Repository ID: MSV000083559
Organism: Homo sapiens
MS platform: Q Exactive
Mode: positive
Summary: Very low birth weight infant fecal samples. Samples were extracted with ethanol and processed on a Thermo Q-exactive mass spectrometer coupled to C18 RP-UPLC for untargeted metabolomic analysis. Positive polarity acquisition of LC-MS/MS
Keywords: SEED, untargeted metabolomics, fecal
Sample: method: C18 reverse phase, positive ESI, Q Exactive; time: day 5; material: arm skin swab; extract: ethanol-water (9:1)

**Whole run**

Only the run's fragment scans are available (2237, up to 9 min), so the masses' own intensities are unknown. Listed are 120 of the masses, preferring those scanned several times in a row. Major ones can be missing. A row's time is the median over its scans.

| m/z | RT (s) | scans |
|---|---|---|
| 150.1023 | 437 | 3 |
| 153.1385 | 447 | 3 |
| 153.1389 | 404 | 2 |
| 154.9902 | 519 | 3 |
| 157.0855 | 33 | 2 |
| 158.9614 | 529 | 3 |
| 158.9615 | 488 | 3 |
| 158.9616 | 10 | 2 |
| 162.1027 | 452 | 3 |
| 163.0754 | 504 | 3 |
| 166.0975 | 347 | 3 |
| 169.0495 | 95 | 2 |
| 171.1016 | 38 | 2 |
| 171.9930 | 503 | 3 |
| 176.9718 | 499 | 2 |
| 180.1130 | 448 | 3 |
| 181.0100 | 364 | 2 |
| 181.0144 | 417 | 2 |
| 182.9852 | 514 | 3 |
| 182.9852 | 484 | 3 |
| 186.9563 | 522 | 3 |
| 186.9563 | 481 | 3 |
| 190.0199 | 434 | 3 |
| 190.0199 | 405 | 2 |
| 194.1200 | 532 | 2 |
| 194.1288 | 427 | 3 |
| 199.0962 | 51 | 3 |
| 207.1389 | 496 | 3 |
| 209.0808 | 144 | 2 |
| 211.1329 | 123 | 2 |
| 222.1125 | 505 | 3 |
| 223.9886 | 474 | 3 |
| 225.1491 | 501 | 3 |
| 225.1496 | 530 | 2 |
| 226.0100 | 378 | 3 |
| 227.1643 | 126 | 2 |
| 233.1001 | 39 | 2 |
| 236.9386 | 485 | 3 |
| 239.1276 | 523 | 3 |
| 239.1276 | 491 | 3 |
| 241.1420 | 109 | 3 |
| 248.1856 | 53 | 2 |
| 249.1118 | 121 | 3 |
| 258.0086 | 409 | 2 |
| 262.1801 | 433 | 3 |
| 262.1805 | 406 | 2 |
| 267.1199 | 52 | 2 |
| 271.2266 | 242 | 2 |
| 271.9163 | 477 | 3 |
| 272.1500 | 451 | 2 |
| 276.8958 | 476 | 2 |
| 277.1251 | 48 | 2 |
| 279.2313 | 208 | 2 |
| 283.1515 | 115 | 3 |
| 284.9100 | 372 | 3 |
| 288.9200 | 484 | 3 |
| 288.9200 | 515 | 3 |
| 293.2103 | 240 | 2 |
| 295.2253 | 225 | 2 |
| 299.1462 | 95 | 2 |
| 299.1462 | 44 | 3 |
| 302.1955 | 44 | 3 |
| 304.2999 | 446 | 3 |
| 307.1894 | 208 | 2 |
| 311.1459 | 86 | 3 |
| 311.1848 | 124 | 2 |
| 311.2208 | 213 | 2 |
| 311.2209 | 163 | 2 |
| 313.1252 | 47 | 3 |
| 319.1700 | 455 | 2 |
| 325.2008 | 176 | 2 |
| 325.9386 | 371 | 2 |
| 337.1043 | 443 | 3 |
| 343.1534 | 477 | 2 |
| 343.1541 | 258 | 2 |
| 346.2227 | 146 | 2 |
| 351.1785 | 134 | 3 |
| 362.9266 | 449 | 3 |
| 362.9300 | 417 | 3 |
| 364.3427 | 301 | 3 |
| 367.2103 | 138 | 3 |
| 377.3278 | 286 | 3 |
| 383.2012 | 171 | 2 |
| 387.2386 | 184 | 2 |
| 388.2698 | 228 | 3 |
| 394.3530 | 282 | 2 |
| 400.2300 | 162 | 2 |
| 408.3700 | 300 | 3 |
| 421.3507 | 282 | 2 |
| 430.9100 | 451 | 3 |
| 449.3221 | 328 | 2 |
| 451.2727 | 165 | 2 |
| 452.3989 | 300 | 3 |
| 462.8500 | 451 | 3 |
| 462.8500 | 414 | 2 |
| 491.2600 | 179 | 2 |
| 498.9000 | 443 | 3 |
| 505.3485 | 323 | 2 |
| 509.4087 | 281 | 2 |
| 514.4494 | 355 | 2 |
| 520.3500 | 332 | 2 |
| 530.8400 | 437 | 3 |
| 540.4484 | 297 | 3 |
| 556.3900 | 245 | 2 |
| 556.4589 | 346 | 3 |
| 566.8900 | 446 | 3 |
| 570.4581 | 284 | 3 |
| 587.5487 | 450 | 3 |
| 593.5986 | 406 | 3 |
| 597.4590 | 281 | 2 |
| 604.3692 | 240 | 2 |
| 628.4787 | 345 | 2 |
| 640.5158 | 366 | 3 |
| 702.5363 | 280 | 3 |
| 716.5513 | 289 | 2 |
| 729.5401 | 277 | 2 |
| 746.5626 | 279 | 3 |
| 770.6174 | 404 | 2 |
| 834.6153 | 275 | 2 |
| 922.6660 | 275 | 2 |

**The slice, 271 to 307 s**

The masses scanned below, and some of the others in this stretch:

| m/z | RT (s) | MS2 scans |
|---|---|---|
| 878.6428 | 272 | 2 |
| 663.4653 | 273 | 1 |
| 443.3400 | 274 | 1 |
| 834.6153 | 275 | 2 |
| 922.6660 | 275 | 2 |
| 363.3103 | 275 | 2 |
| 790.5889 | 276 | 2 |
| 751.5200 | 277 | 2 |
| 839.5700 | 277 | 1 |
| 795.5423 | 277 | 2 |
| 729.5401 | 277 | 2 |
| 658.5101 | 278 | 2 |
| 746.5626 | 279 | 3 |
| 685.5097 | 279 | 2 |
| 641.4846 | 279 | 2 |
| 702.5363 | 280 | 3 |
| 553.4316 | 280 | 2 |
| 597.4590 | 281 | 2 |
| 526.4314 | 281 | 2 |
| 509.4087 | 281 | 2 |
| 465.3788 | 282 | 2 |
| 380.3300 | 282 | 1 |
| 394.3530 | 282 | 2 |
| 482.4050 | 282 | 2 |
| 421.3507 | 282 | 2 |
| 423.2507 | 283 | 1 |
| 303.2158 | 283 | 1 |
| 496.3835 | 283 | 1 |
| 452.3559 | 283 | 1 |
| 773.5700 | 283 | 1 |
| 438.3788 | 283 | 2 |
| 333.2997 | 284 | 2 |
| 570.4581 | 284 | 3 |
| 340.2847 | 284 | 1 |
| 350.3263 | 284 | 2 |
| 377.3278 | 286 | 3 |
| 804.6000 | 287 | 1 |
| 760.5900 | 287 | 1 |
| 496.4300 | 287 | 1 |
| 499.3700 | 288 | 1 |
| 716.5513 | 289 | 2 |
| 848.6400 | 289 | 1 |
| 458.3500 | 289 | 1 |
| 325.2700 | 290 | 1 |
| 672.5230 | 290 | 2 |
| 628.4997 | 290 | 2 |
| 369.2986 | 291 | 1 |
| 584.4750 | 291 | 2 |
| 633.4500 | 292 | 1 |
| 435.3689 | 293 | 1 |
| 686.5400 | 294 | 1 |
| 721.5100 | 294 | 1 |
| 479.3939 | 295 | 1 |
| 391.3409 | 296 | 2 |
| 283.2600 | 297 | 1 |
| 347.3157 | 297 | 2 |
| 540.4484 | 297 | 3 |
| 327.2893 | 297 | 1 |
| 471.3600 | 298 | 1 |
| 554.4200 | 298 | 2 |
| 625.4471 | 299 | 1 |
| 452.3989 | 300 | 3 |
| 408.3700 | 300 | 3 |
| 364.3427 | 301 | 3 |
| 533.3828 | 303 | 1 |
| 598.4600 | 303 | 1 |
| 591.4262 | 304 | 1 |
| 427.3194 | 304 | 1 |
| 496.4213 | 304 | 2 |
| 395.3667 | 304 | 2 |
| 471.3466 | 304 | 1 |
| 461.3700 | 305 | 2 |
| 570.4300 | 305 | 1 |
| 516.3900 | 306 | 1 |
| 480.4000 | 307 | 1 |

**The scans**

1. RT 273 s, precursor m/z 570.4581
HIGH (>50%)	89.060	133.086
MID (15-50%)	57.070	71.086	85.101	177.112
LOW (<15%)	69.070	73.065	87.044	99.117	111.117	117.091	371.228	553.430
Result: [M+NH4]+ of C29H60O9; a weak lead is CCCCCCCCCCCCCOCCOCCOCCOCCOCCOCCOCCOCCO or something close to it. Confidence 0.52. Likely class: Organooxygen compounds.
Structure candidates for C29H60O9 [M+NH4]+, most likely first: CCCCCCCCCCCCCOCCOCCOCCOCCOCCOCCOCCOCCO: 0.41; CC(C)CCCCCCCCCCOCCOCCOCCOCCOCCOCCOCCOCCO: 0.10; not listed: 0.49
Fragment ions: 57.070 C4H9+; 69.070 C5H9+; 71.086 C5H11+; 73.065 C4H9O+; 85.101 C6H13+; 87.044 C4H7O2+; 89.060 C4H9O2+; 99.117 C7H15+; 111.117 C8H15+; 117.091 C6H13O2+; 133.086 C6H13O3+; 177.112 C8H17O4+; 371.228 C16H35O9+; 553.430 C29H61O9+ loss of NH3

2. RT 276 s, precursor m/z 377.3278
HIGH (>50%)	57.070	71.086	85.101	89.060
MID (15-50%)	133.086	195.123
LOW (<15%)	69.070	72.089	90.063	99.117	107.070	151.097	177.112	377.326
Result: [M+H]+ of C21H44O5; a weak lead is 2-[2-[2-(2-tridecoxyethoxy)ethoxy]ethoxy]ethanol, CCCCCCCCCCCCCOCCOCCOCCOCCO or something close to it. Confidence 0.58. Likely class: Organooxygen compounds.
Fragment ions: 57.070 C4H9+; 69.070 C5H9+; 71.086 C5H11+; 85.101 C6H13+; 99.117 C7H15+; 107.070 C4H11O3+; 151.097 C6H15O4+; 195.123 C8H19O5+; 377.326 C21H45O5+ precursor

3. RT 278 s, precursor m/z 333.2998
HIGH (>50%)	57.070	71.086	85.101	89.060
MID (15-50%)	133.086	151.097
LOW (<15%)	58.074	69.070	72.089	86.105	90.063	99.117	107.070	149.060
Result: [M+H]+ of C19H40O4; a weak lead is 2-[2-(2-tridecoxyethoxy)ethoxy]ethanol, CCCCCCCCCCCCCOCCOCCOCCO or something close to it. Confidence 0.65. Likely class: Organooxygen compounds.
Fragment ions: 57.070 C4H9+; 71.086 C5H11+; 85.101 C6H13+; 99.117 C7H15+; 151.097 C6H15O4+

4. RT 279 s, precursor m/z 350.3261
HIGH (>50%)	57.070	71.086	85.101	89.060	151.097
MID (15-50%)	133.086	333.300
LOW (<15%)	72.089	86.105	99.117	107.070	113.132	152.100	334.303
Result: Elutes with scan 3, and the two masses fit one molecule, C19H40O4, as [M+H]+ there and [M+NH4]+ here. [M+NH4]+ of C19H40O4; a weak lead is 2-[2-(2-tridecoxyethoxy)ethoxy]ethanol, CCCCCCCCCCCCCOCCOCCOCCO or something close to it. Confidence 0.59. Likely class: Organooxygen compounds.
Fragment ions: 57.070 C4H9+; 71.086 C5H11+; 85.101 C6H13+; 99.117 C7H15+; 151.097 C6H15O4+; 333.300 C19H41O4+ loss of NH3

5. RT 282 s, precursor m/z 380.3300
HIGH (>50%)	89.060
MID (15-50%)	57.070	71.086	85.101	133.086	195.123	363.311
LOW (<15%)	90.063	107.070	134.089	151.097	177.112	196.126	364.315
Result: By mass alone: 107.070 C4H11O3+, 89.060 C4H9O2+, 85.101 C6H13+, 71.086 C5H11+, 57.070 C4H9+.

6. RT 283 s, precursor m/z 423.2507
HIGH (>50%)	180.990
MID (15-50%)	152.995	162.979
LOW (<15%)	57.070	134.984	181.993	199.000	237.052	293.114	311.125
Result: Tentatively dibutyl 2-dibutoxyphosphorylbutanedioate, CCCCOC(=O)CC(C(=O)OCCCC)P(=O)(OCCCC)OCCCC (C20H39O7P, [M+H]+). Confidence 0.63. Likely class: Organic phosphonic acids and derivatives.
Structure candidates for C20H39O7P [M+H]+, most likely first: dibutyl 2-dibutoxyphosphorylbutanedioate, CCCCOC(=O)CC(C(=O)OCCCC)P(=O)(OCCCC)OCCCC: 0.63; not listed: 0.37
Fragment ions: 152.995 C3H6O5P+; 162.979 C4H4O5P+; 180.990 C4H6O6P+; 237.052 C8H14O6P+

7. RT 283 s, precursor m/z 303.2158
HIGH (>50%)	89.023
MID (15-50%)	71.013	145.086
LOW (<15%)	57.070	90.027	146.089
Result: Tentatively dibutyl 2-butoxybutanedioate, CCCCOC(=O)CC(OCCCC)C(=O)OCCCC (C16H30O5, [M+H]+). Confidence 0.60.
Structure candidates for C16H30O5 [M+H]+, most likely first: dibutyl 2-butoxybutanedioate, CCCCOC(=O)CC(OCCCC)C(=O)OCCCC: 0.60; bis(2-methylpropyl) 2-(2-methylpropoxy)butanedioate, CC(C)COC(=O)CC(OCC(C)C)C(=O)OCC(C)C: 0.09; not listed: 0.31
Fragment ions: 57.070 C4H9+; 71.013 C3H3O2+; 89.023 C3H5O3+; 145.086 C7H13O3+

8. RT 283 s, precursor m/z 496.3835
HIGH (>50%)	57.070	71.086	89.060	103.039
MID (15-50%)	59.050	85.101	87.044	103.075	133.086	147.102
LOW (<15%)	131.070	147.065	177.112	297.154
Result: [M+NH4]+ of C25H50O8; a weak lead is CCCCCCCCCCCCCOCCOCCOCCOCCOCCOCC(=O)O or something close to it. Confidence 0.60. Likely class: Carboxylic acids and derivatives.
Fragment ions: 57.070 C4H9+; 59.050 C3H7O+; 71.086 C5H11+; 85.101 C6H13+; 87.044 C4H7O2+; 89.060 C4H9O2+; 103.039 C4H7O3+; 103.075 C5H11O2+; 131.070 C6H11O3+; 133.086 C6H13O3+; 147.065 C6H11O4+; 147.102 C7H15O3+; 177.112 C8H17O4+; 297.154 C12H25O8+

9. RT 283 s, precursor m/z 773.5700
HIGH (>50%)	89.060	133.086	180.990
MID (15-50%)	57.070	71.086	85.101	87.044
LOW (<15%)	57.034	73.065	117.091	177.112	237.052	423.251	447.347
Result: By mass alone: 89.060 C4H9O2+, 87.044 C4H7O2+, 85.101 C6H13+, 71.086 C5H11+, 57.070 C4H9+, 57.034 C3H5O+.

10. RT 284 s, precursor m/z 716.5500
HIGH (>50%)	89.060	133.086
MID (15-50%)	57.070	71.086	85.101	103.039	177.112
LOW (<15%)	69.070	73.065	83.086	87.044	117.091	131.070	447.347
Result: [M+NH4]+ of C36H74O12; a weak lead is CCCCCCCCCCCCCCOCCOCCOCCOCCOCCOCCOCCOCCOCCOCCOCCO or something close to it. Confidence 0.55. Likely class: Organooxygen compounds.
Fragment ions: 57.070 C4H9+; 69.070 C5H9+; 71.086 C5H11+; 73.065 C4H9O+; 83.086 C6H11+; 85.101 C6H13+; 87.044 C4H7O2+; 89.060 C4H9O2+; 103.039 C4H7O3+; 117.091 C6H13O2+; 131.070 C6H11O3+; 133.086 C6H13O3+; 177.112 C8H17O4+

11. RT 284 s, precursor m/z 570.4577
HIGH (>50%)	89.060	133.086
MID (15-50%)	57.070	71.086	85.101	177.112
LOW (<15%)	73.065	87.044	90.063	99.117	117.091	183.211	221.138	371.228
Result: [M+NH4]+ of C29H60O9; a weak lead is CCCCCCCCCCCCCOCCOCCOCCOCCOCCOCCOCCOCCO or something close to it. Confidence 0.52. Likely class: Organooxygen compounds.
Structure candidates for C29H60O9 [M+NH4]+, most likely first: CCCCCCCCCCCCCOCCOCCOCCOCCOCCOCCOCCOCCO: 0.41; CC(C)CCCCCCCCCCOCCOCCOCCOCCOCCOCCOCCOCCO: 0.10; not listed: 0.49
Fragment ions: 57.070 C4H9+; 71.086 C5H11+; 73.065 C4H9O+; 85.101 C6H13+; 87.044 C4H7O2+; 89.060 C4H9O2+; 99.117 C7H15+; 117.091 C6H13O2+; 133.086 C6H13O3+; 177.112 C8H17O4+; 183.211 C13H27+; 371.228 C16H35O9+

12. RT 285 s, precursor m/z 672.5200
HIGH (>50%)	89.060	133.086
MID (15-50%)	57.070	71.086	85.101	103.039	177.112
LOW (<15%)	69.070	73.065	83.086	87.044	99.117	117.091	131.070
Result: Ion C34H74NO11+, likely [M+NH4]+ of C34H70O11; structure open. Confidence 0.85. Likely class: Organooxygen compounds. This scan alone may not settle the call.
Structure candidates for C34H70O11 [M+NH4]+, most likely first: CCCCOC(C)COC(C)COC(C)COC(C)COC(C)COC(C)COC(C)COC(C)COC(C)COC(C)CO: 0.16; CCCCOCC(C)OCC(C)OCC(C)OCC(C)OCC(C)OCC(C)OCC(C)OCC(C)OCC(C)OCC(C)O (in silico): 0.14; not listed: 0.70
Fragment ions: 57.070 C4H9+; 69.070 C5H9+; 71.086 C5H11+; 73.065 C4H9O+; 83.086 C6H11+; 85.101 C6H13+; 87.044 C4H7O2+; 89.060 C4H9O2+; 99.117 C7H15+; 103.039 C4H7O3+; 117.091 C6H13O2+; 131.070 C6H11O3+; 133.086 C6H13O3+; 177.112 C8H17O4+

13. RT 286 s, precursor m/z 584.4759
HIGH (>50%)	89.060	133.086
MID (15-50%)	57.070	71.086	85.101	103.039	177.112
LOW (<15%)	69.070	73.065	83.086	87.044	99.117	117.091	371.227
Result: [M+NH4]+ of C30H62O9; a weak lead is CCCCCCCCCCCCCCOCCOCCOCCOCCOCCOCCOCCOCCO or something close to it. Confidence 0.51. Likely class: Organooxygen compounds.
Fragment ions: 57.070 C4H9+; 69.070 C5H9+; 71.086 C5H11+; 73.065 C4H9O+; 83.086 C6H11+; 85.101 C6H13+; 87.044 C4H7O2+; 89.060 C4H9O2+; 99.117 C7H15+; 103.039 C4H7O3+; 117.091 C6H13O2+; 133.086 C6H13O3+; 177.112 C8H17O4+; 371.227 C16H35O9+

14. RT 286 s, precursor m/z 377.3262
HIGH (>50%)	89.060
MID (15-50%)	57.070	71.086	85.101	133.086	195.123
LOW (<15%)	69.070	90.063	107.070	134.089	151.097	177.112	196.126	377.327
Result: [M+H]+ of C21H44O5; a weak lead is 2-[2-[2-(2-tridecoxyethoxy)ethoxy]ethoxy]ethanol, CCCCCCCCCCCCCOCCOCCOCCOCCO or something close to it. Confidence 0.58. Likely class: Organooxygen compounds.
Fragment ions: 57.070 C4H9+; 71.086 C5H11+; 85.101 C6H13+; 107.070 C4H11O3+; 151.097 C6H15O4+; 195.123 C8H19O5+; 377.327 C21H45O5+ precursor

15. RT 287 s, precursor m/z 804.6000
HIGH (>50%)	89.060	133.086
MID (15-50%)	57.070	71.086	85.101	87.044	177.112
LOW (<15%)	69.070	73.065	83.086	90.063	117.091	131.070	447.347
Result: [M+NH4]+ of C40H82O14; a weak lead is CCCCCCCCCCCCCCOCCOCCOCCOCCOCCOCCOCCOCCOCCOCCOCCOCCOCCO or something close to it. Confidence 0.52. Likely class: Organooxygen compounds.
Fragment ions: 57.070 C4H9+; 71.086 C5H11+; 73.065 C4H9O+; 85.101 C6H13+; 87.044 C4H7O2+; 89.060 C4H9O2+; 117.091 C6H13O2+; 131.070 C6H11O3+; 133.086 C6H13O3+; 177.112 C8H17O4+

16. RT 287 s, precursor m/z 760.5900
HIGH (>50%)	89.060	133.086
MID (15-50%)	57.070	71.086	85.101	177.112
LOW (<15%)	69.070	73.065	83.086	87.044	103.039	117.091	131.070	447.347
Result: By mass alone: 89.060 C4H9O2+, 87.044 C4H7O2+, 85.101 C6H13+, 71.086 C5H11+, 57.070 C4H9+.

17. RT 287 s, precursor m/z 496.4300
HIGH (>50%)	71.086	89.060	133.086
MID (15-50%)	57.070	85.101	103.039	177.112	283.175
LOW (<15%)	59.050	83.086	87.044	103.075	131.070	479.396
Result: By mass alone: 103.039 C4H7O3+, 89.060 C4H9O2+, 87.044 C4H7O2+, 85.101 C6H13+, 71.086 C5H11+, 59.050 C3H7O+, 57.070 C4H9+.

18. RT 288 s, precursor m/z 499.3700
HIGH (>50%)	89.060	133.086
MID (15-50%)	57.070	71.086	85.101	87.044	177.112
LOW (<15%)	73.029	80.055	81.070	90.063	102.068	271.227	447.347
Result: Tentative composition C27H51N2O6+. This ion alone may not settle the call. Confidence 0.65.
Fragment ions: 57.070 C4H9+; 71.086 C5H11+; 73.029 C3H5O2+; 81.070 C6H9+; 85.101 C6H13+; 87.044 C4H7O2+; 271.227 C16H31O3+

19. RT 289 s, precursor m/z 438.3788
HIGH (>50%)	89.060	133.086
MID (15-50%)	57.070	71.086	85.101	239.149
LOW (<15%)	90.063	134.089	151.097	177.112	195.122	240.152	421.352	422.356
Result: Ion C23H52NO6+, likely [M+NH4]+ of C23H48O6; structure open. Confidence 0.90. Likely class: Organooxygen compounds.
Fragment ions: 57.070 C4H9+; 71.086 C5H11+; 85.101 C6H13+; 151.097 C6H15O4+; 239.149 C10H23O6+; 421.352 C23H49O6+ loss of NH3

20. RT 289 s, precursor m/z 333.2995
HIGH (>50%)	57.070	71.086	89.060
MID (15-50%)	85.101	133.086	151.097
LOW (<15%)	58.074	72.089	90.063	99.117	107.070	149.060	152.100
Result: [M+H]+ of C19H40O4; a weak lead is 2-[2-(2-tridecoxyethoxy)ethoxy]ethanol, CCCCCCCCCCCCCOCCOCCOCCO or something close to it. Confidence 0.65. Likely class: Organooxygen compounds.
Fragment ions: 57.070 C4H9+; 71.086 C5H11+; 85.101 C6H13+; 107.070 C4H11O3+; 151.097 C6H15O4+

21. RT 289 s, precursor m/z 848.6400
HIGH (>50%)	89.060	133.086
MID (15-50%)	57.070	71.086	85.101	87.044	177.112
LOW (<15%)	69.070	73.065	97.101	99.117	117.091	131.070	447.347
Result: By mass alone: 89.060 C4H9O2+, 87.044 C4H7O2+, 85.101 C6H13+, 71.086 C5H11+, 57.070 C4H9+.

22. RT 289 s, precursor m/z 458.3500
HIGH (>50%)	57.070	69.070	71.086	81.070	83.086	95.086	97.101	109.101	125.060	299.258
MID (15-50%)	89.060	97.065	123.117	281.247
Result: Ion C25H48NO6+, likely [M+NH4]+ of C25H44O6; structure open. Confidence 0.93.
Fragment ions: 57.070 C4H9+; 69.070 C5H9+; 71.086 C5H11+; 81.070 C6H9+; 83.086 C6H11+; 95.086 C7H11+; 97.065 C6H9O+; 97.101 C7H13+; 109.101 C8H13+; 123.117 C9H15+; 125.060 C7H9O2+; 281.247 C18H33O2+; 299.258 C18H35O3+

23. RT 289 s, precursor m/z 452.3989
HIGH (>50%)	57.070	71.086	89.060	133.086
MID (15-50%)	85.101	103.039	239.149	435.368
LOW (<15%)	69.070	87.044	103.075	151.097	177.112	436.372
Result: By mass alone: 103.039 C4H7O3+, 89.060 C4H9O2+, 87.044 C4H7O2+, 85.101 C6H13+, 71.086 C5H11+, 69.070 C5H9+, 57.070 C4H9+.

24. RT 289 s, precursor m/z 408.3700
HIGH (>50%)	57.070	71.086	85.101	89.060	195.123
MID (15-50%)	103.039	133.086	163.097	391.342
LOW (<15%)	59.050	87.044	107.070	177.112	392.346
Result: [M+NH4]+ of C22H46O5; a weak lead is 1-[2-[2-[2-(2-methoxyethoxy)ethoxy]ethoxy]ethoxy]tridecane, CCCCCCCCCCCCCOCCOCCOCCOCCOC or something close to it. Confidence 0.61. Likely class: Organooxygen compounds. This scan alone may not settle the call.
Fragment ions: 57.070 C4H9+; 59.050 C3H7O+; 71.086 C5H11+; 85.101 C6H13+; 87.044 C4H7O2+; 103.039 C4H7O3+; 107.070 C4H11O3+; 163.097 C7H15O4+; 195.123 C8H19O5+; 391.342 C22H47O5+ loss of NH3

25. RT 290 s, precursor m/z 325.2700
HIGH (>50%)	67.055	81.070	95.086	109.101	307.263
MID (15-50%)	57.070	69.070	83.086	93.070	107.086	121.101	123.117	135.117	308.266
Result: By mass alone: 123.117 C9H15+, 109.101 C8H13+, 107.086 C8H11+, 95.086 C7H11+, 93.070 C7H9+, 83.086 C6H11+, 81.070 C6H9+, 69.070 C5H9+, 67.055 C5H7+, 57.070 C4H9+.

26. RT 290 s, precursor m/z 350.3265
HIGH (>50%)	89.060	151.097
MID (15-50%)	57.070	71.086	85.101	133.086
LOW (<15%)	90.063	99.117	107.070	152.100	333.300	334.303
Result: Appears at about the same time as scan 3, and the two masses fit one molecule, C19H40O4, as [M+H]+ there and [M+NH4]+ here. [M+NH4]+ of C19H40O4; a weak lead is 2-[2-(2-tridecoxyethoxy)ethoxy]ethanol, CCCCCCCCCCCCCOCCOCCOCCO or something close to it. Confidence 0.59. Likely class: Organooxygen compounds.
Fragment ions: 57.070 C4H9+; 71.086 C5H11+; 85.101 C6H13+; 107.070 C4H11O3+; 151.097 C6H15O4+; 333.300 C19H41O4+ loss of NH3

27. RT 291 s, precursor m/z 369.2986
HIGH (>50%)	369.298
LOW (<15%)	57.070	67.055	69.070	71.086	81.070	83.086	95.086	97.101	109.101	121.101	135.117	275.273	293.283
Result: The ion is C22H41O4+. Confidence 1.00.
Fragment ions: 57.070 C4H9+; 67.055 C5H7+; 69.070 C5H9+; 71.086 C5H11+; 81.070 C6H9+; 83.086 C6H11+; 95.086 C7H11+; 97.101 C7H13+; 109.101 C8H13+; 135.117 C10H15+; 275.273 C20H35+ loss of C2H6O4; 293.283 C20H37O+ loss of C2H4O3; 369.298 C22H41O4+ precursor

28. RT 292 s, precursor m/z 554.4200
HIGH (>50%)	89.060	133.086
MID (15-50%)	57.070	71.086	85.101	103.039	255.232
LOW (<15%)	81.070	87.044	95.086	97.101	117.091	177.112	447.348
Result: By mass alone: 103.039 C4H7O3+, 97.101 C7H13+, 95.086 C7H11+, 89.060 C4H9O2+, 87.044 C4H7O2+, 85.101 C6H13+, 81.070 C6H9+, 71.086 C5H11+, 57.070 C4H9+.

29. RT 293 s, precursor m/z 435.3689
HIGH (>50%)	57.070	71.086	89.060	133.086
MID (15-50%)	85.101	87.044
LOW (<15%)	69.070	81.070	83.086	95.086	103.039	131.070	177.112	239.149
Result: Tentative composition C24H51O6+. Confidence 0.55.
Structure candidates for C24H50O6 [M+H]+, most likely first: CCCCCCCCCCCCCCOCCOCCOCCOCCOCCO: 0.43; not listed: 0.57
Fragment ions: 57.070 C4H9+; 69.070 C5H9+; 71.086 C5H11+; 81.070 C6H9+; 83.086 C6H11+; 85.101 C6H13+; 87.044 C4H7O2+; 95.086 C7H11+; 103.039 C4H7O3+; 131.070 C6H11O3+; 239.149 C10H23O6+

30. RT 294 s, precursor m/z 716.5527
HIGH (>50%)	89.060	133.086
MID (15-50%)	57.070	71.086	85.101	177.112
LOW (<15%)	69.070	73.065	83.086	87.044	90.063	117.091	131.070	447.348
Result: [M+NH4]+ of C36H74O12; a weak lead is CCCCCCCCCCCCCCOCCOCCOCCOCCOCCOCCOCCOCCOCCOCCOCCO or something close to it. Confidence 0.56. Likely class: Organooxygen compounds.
Fragment ions: 57.070 C4H9+; 71.086 C5H11+; 73.065 C4H9O+; 85.101 C6H13+; 87.044 C4H7O2+; 89.060 C4H9O2+; 117.091 C6H13O2+; 133.086 C6H13O3+; 177.112 C8H17O4+

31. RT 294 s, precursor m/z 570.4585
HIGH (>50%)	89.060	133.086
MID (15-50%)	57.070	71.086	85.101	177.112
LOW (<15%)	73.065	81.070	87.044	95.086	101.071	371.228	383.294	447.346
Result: [M+NH4]+ of C29H60O9; a weak lead is CCCCCCCCCCCCCOCCOCCOCCOCCOCCOCCOCCOCCO or something close to it. Confidence 0.51. Likely class: Organooxygen compounds.
Fragment ions: 57.070 C4H9+; 71.086 C5H11+; 73.065 C4H9O+; 81.070 C6H9+; 85.101 C6H13+; 87.044 C4H7O2+; 89.060 C4H9O2+; 95.086 C7H11+; 133.086 C6H13O3+; 177.112 C8H17O4+; 371.228 C16H35O9+

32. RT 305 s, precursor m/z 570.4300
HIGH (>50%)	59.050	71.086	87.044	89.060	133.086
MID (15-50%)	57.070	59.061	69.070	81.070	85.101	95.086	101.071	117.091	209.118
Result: By mass alone: 101.071 C4H9N2O+, 95.086 C7H11+, 89.060 C4H9O2+, 87.044 C4H7O2+, 85.101 C6H13+, 81.070 C6H9+, 71.086 C5H11+, 69.070 C5H9+, 59.061 C2H7N2+, 59.050 C3H7O+, 57.070 C4H9+.

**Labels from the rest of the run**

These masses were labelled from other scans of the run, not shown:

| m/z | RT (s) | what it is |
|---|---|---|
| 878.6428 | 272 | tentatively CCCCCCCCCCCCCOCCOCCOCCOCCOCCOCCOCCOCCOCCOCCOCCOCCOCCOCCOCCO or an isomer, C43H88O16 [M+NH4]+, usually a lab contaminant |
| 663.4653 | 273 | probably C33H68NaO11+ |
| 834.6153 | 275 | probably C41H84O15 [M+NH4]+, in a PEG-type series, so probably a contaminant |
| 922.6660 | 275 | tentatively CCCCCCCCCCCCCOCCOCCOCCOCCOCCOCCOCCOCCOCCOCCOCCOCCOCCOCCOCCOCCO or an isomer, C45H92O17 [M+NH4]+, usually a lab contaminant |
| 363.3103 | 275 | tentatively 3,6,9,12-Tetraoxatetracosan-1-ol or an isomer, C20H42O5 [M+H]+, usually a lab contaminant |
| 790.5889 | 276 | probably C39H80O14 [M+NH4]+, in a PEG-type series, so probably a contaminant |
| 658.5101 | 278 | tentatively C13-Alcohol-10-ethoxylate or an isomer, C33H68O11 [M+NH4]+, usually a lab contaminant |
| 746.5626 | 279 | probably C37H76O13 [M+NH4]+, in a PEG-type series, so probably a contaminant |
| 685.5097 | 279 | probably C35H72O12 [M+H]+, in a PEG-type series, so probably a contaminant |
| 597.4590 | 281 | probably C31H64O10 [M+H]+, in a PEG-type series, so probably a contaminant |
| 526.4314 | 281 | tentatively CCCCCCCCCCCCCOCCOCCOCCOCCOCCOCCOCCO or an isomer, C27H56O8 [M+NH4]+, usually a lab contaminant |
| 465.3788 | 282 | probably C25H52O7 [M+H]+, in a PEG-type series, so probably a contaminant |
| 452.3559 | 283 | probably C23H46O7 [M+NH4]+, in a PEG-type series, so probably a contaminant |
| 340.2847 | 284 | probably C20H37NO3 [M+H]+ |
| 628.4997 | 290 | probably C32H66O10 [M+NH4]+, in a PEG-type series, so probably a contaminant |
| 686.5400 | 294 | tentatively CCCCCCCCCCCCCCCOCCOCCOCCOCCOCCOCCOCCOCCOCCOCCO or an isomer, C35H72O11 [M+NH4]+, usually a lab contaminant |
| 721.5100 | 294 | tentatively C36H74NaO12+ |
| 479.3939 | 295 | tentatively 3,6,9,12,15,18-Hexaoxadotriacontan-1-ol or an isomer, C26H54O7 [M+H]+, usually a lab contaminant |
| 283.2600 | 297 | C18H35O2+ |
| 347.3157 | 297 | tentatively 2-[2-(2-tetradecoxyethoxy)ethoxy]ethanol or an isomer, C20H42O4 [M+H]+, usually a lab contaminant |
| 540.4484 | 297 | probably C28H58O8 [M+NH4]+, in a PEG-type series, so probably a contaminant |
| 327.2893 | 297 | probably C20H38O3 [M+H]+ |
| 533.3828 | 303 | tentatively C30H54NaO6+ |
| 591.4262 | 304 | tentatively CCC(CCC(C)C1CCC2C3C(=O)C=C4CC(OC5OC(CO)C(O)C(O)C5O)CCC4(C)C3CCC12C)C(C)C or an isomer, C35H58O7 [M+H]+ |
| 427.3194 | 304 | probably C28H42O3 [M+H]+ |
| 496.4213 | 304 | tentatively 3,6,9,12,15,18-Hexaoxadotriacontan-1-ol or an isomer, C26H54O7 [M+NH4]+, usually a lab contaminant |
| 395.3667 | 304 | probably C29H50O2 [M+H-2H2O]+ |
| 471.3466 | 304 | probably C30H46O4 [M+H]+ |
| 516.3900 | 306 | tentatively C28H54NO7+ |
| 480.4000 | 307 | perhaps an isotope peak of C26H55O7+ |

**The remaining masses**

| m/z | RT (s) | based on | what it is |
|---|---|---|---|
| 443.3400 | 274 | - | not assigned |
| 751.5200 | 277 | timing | probably [M+Na]+ of the molecule that gives 746.5626 (C37H76O13), in a PEG-type series, so probably a contaminant |
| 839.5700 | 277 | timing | probably [M+Na]+ of the molecule that gives 834.6153 (C41H84O15), in a PEG-type series, so probably a contaminant |
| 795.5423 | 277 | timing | probably [M+Na]+ of the molecule that gives 790.5889 (C39H80O14), in a PEG-type series, so probably a contaminant |
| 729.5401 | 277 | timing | probably [M+H]+ of the molecule that gives 746.5626 (C37H76O13), in a PEG-type series, so probably a contaminant |
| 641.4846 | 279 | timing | probably [M+H]+ of the molecule that gives 658.5101 (tentatively C13-Alcohol-10-ethoxylate or an isomer), usually a lab contaminant |
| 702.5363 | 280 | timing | probably [M+NH4]+ of the molecule that gives 685.5097 (C35H72O12), in a PEG-type series, so probably a contaminant |
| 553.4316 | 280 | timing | probably [M+H]+ of the molecule that gives 570.4581 (tentatively CCCCCCCCCCCCCOCCOCCOCCOCCOCCOCCOCCOCCO or an isomer), usually a lab contaminant |
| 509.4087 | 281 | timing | probably [M+H]+ of the molecule that gives 526.4314 (tentatively CCCCCCCCCCCCCOCCOCCOCCOCCOCCOCCOCCO or an isomer), usually a lab contaminant |
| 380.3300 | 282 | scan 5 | not assigned |
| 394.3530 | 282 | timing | probably [M+NH4]+ of the molecule that gives 377.3278 (C21H44O5), usually a lab contaminant |
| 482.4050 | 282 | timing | probably [M+NH4]+ of the molecule that gives 465.3788 (C25H52O7), in a PEG-type series, so probably a contaminant |
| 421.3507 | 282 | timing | probably [M+H]+ of the molecule that gives 438.3788 (C23H48O6), in a PEG-type series, so probably a contaminant |
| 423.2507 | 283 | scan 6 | tentatively dibutyl 2-dibutoxyphosphorylbutanedioate, C20H39O7P [M+H]+, usually a lab contaminant |
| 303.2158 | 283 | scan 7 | tentatively dibutyl 2-butoxybutanedioate, C16H30O5 [M+H]+, usually a lab contaminant |
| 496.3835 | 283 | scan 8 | tentatively CCCCCCCCCCCCCOCCOCCOCCOCCOCCOCC(=O)O or an isomer, C25H50O8 [M+NH4]+, usually a lab contaminant |
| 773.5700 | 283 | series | probably a PEG-type polymer or detergent, in a series with steps of C2H4O |
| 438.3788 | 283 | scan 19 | probably C23H48O6 [M+NH4]+, in a PEG-type series, so probably a contaminant |
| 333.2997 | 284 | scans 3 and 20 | tentatively 2-[2-(2-tridecoxyethoxy)ethoxy]ethanol or an isomer, C19H40O4 [M+H]+, usually a lab contaminant |
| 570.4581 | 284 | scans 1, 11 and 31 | tentatively CCCCCCCCCCCCCOCCOCCOCCOCCOCCOCCOCCOCCO or an isomer, C29H60O9 [M+NH4]+, usually a lab contaminant |
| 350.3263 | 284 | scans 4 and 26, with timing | probably [M+NH4]+ of the molecule that gives 333.2997 (tentatively 2-[2-(2-tridecoxyethoxy)ethoxy]ethanol or an isomer), usually a lab contaminant |
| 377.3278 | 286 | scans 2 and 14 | tentatively 2-[2-[2-(2-tridecoxyethoxy)ethoxy]ethoxy]ethanol or an isomer, C21H44O5 [M+H]+, usually a lab contaminant |
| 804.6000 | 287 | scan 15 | tentatively CCCCCCCCCCCCCCOCCOCCOCCOCCOCCOCCOCCOCCOCCOCCOCCOCCOCCO or an isomer, C40H82O14 [M+NH4]+, usually a lab contaminant |
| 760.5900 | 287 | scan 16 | not assigned |
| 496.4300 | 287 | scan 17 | not assigned |
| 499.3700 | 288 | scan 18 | tentatively C27H51N2O6+ |
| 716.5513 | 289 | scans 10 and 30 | tentatively CCCCCCCCCCCCCCOCCOCCOCCOCCOCCOCCOCCOCCOCCOCCOCCO or an isomer, C36H74O12 [M+NH4]+, usually a lab contaminant |
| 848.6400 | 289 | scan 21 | not assigned |
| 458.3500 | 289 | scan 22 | probably C25H44O6 [M+NH4]+ |
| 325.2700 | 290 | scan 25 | not assigned |
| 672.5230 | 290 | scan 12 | probably C34H70O11 [M+NH4]+, in a PEG-type series, so probably a contaminant |
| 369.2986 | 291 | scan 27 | C22H41O4+ |
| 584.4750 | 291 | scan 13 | tentatively CCCCCCCCCCCCCCOCCOCCOCCOCCOCCOCCOCCOCCO or an isomer, C30H62O9 [M+NH4]+, usually a lab contaminant |
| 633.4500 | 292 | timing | probably [M+Na]+ of the molecule that gives 628.4997 (C32H66O10), in a PEG-type series, so probably a contaminant |
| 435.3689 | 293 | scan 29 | tentatively C24H51O6+ |
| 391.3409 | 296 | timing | probably [M+H]+ of the molecule that gives 408.3700 (C22H46O5), usually a lab contaminant |
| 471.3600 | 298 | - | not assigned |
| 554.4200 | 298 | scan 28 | not assigned |
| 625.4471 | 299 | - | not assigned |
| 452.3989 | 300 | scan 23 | not assigned |
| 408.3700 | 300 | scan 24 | tentatively 1-[2-[2-[2-(2-methoxyethoxy)ethoxy]ethoxy]ethoxy]tridecane or an isomer, C22H46O5 [M+NH4]+, usually a lab contaminant |
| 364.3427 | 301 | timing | probably [M+NH4]+ of the molecule that gives 347.3157 (tentatively 2-[2-(2-tetradecoxyethoxy)ethoxy]ethanol or an isomer), usually a lab contaminant |
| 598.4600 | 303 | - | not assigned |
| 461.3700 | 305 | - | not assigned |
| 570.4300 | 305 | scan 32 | not assigned |

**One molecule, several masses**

- At 275 s, 2 masses probably come from one molecule, C41H84O15, in a PEG-type series, so probably a contaminant: 834.6153 [M+NH4]+ and 839.5700 [M+Na]+.
- At 276 s, 2 masses probably come from one molecule, C39H80O14, in a PEG-type series, so probably a contaminant: 790.5889 [M+NH4]+ and 795.5423 [M+Na]+.
- At 278 s, 2 masses probably come from one molecule, tentatively C13-Alcohol-10-ethoxylate or an isomer (C33H68O11), usually a lab contaminant: 658.5101 [M+NH4]+ and 641.4846 [M+H]+.
- At 279 s, 3 masses probably come from one molecule, C37H76O13, in a PEG-type series, so probably a contaminant: 746.5626 [M+NH4]+, 729.5401 [M+H]+ and 751.5200 [M+Na]+.
- At 279 s, 2 masses probably come from one molecule, C35H72O12, in a PEG-type series, so probably a contaminant: 685.5097 [M+H]+ and 702.5363 [M+NH4]+.
- At 281 s, 2 masses probably come from one molecule, tentatively CCCCCCCCCCCCCOCCOCCOCCOCCOCCOCCOCCO or an isomer (C27H56O8), usually a lab contaminant: 526.4314 [M+NH4]+ and 509.4087 [M+H]+.
- At 282 s, 2 masses probably come from one molecule, C25H52O7, in a PEG-type series, so probably a contaminant: 465.3788 [M+H]+ and 482.4050 [M+NH4]+.
- At 283 s, 2 masses probably come from one molecule, C23H48O6, in a PEG-type series, so probably a contaminant: 438.3788 [M+NH4]+ and 421.3507 [M+H]+.
- At 284 s, 2 masses probably come from one molecule, tentatively 2-[2-(2-tridecoxyethoxy)ethoxy]ethanol or an isomer (C19H40O4), usually a lab contaminant: 333.2997 [M+H]+ and 350.3263 [M+NH4]+.
- At 284 s, 2 masses probably come from one molecule, tentatively CCCCCCCCCCCCCOCCOCCOCCOCCOCCOCCOCCOCCO or an isomer (C29H60O9), usually a lab contaminant: 570.4581 [M+NH4]+ and 553.4316 [M+H]+.
- At 286 s, 2 masses probably come from one molecule, tentatively 2-[2-[2-(2-tridecoxyethoxy)ethoxy]ethoxy]ethanol or an isomer (C21H44O5), usually a lab contaminant: 377.3278 [M+H]+ and 394.3530 [M+NH4]+.
- At 290 s, 2 masses probably come from one molecule, C32H66O10, in a PEG-type series, so probably a contaminant: 628.4997 [M+NH4]+ and 633.4500 [M+Na]+.
- At 297 s, 2 masses probably come from one molecule, tentatively 2-[2-(2-tetradecoxyethoxy)ethoxy]ethanol or an isomer (C20H42O4), usually a lab contaminant: 347.3157 [M+H]+ and 364.3427 [M+NH4]+.
- At 300 s, 2 masses probably come from one molecule, tentatively 1-[2-[2-[2-(2-methoxyethoxy)ethoxy]ethoxy]ethoxy]tridecane or an isomer (C22H46O5), usually a lab contaminant: 408.3700 [M+NH4]+ and 391.3409 [M+H]+.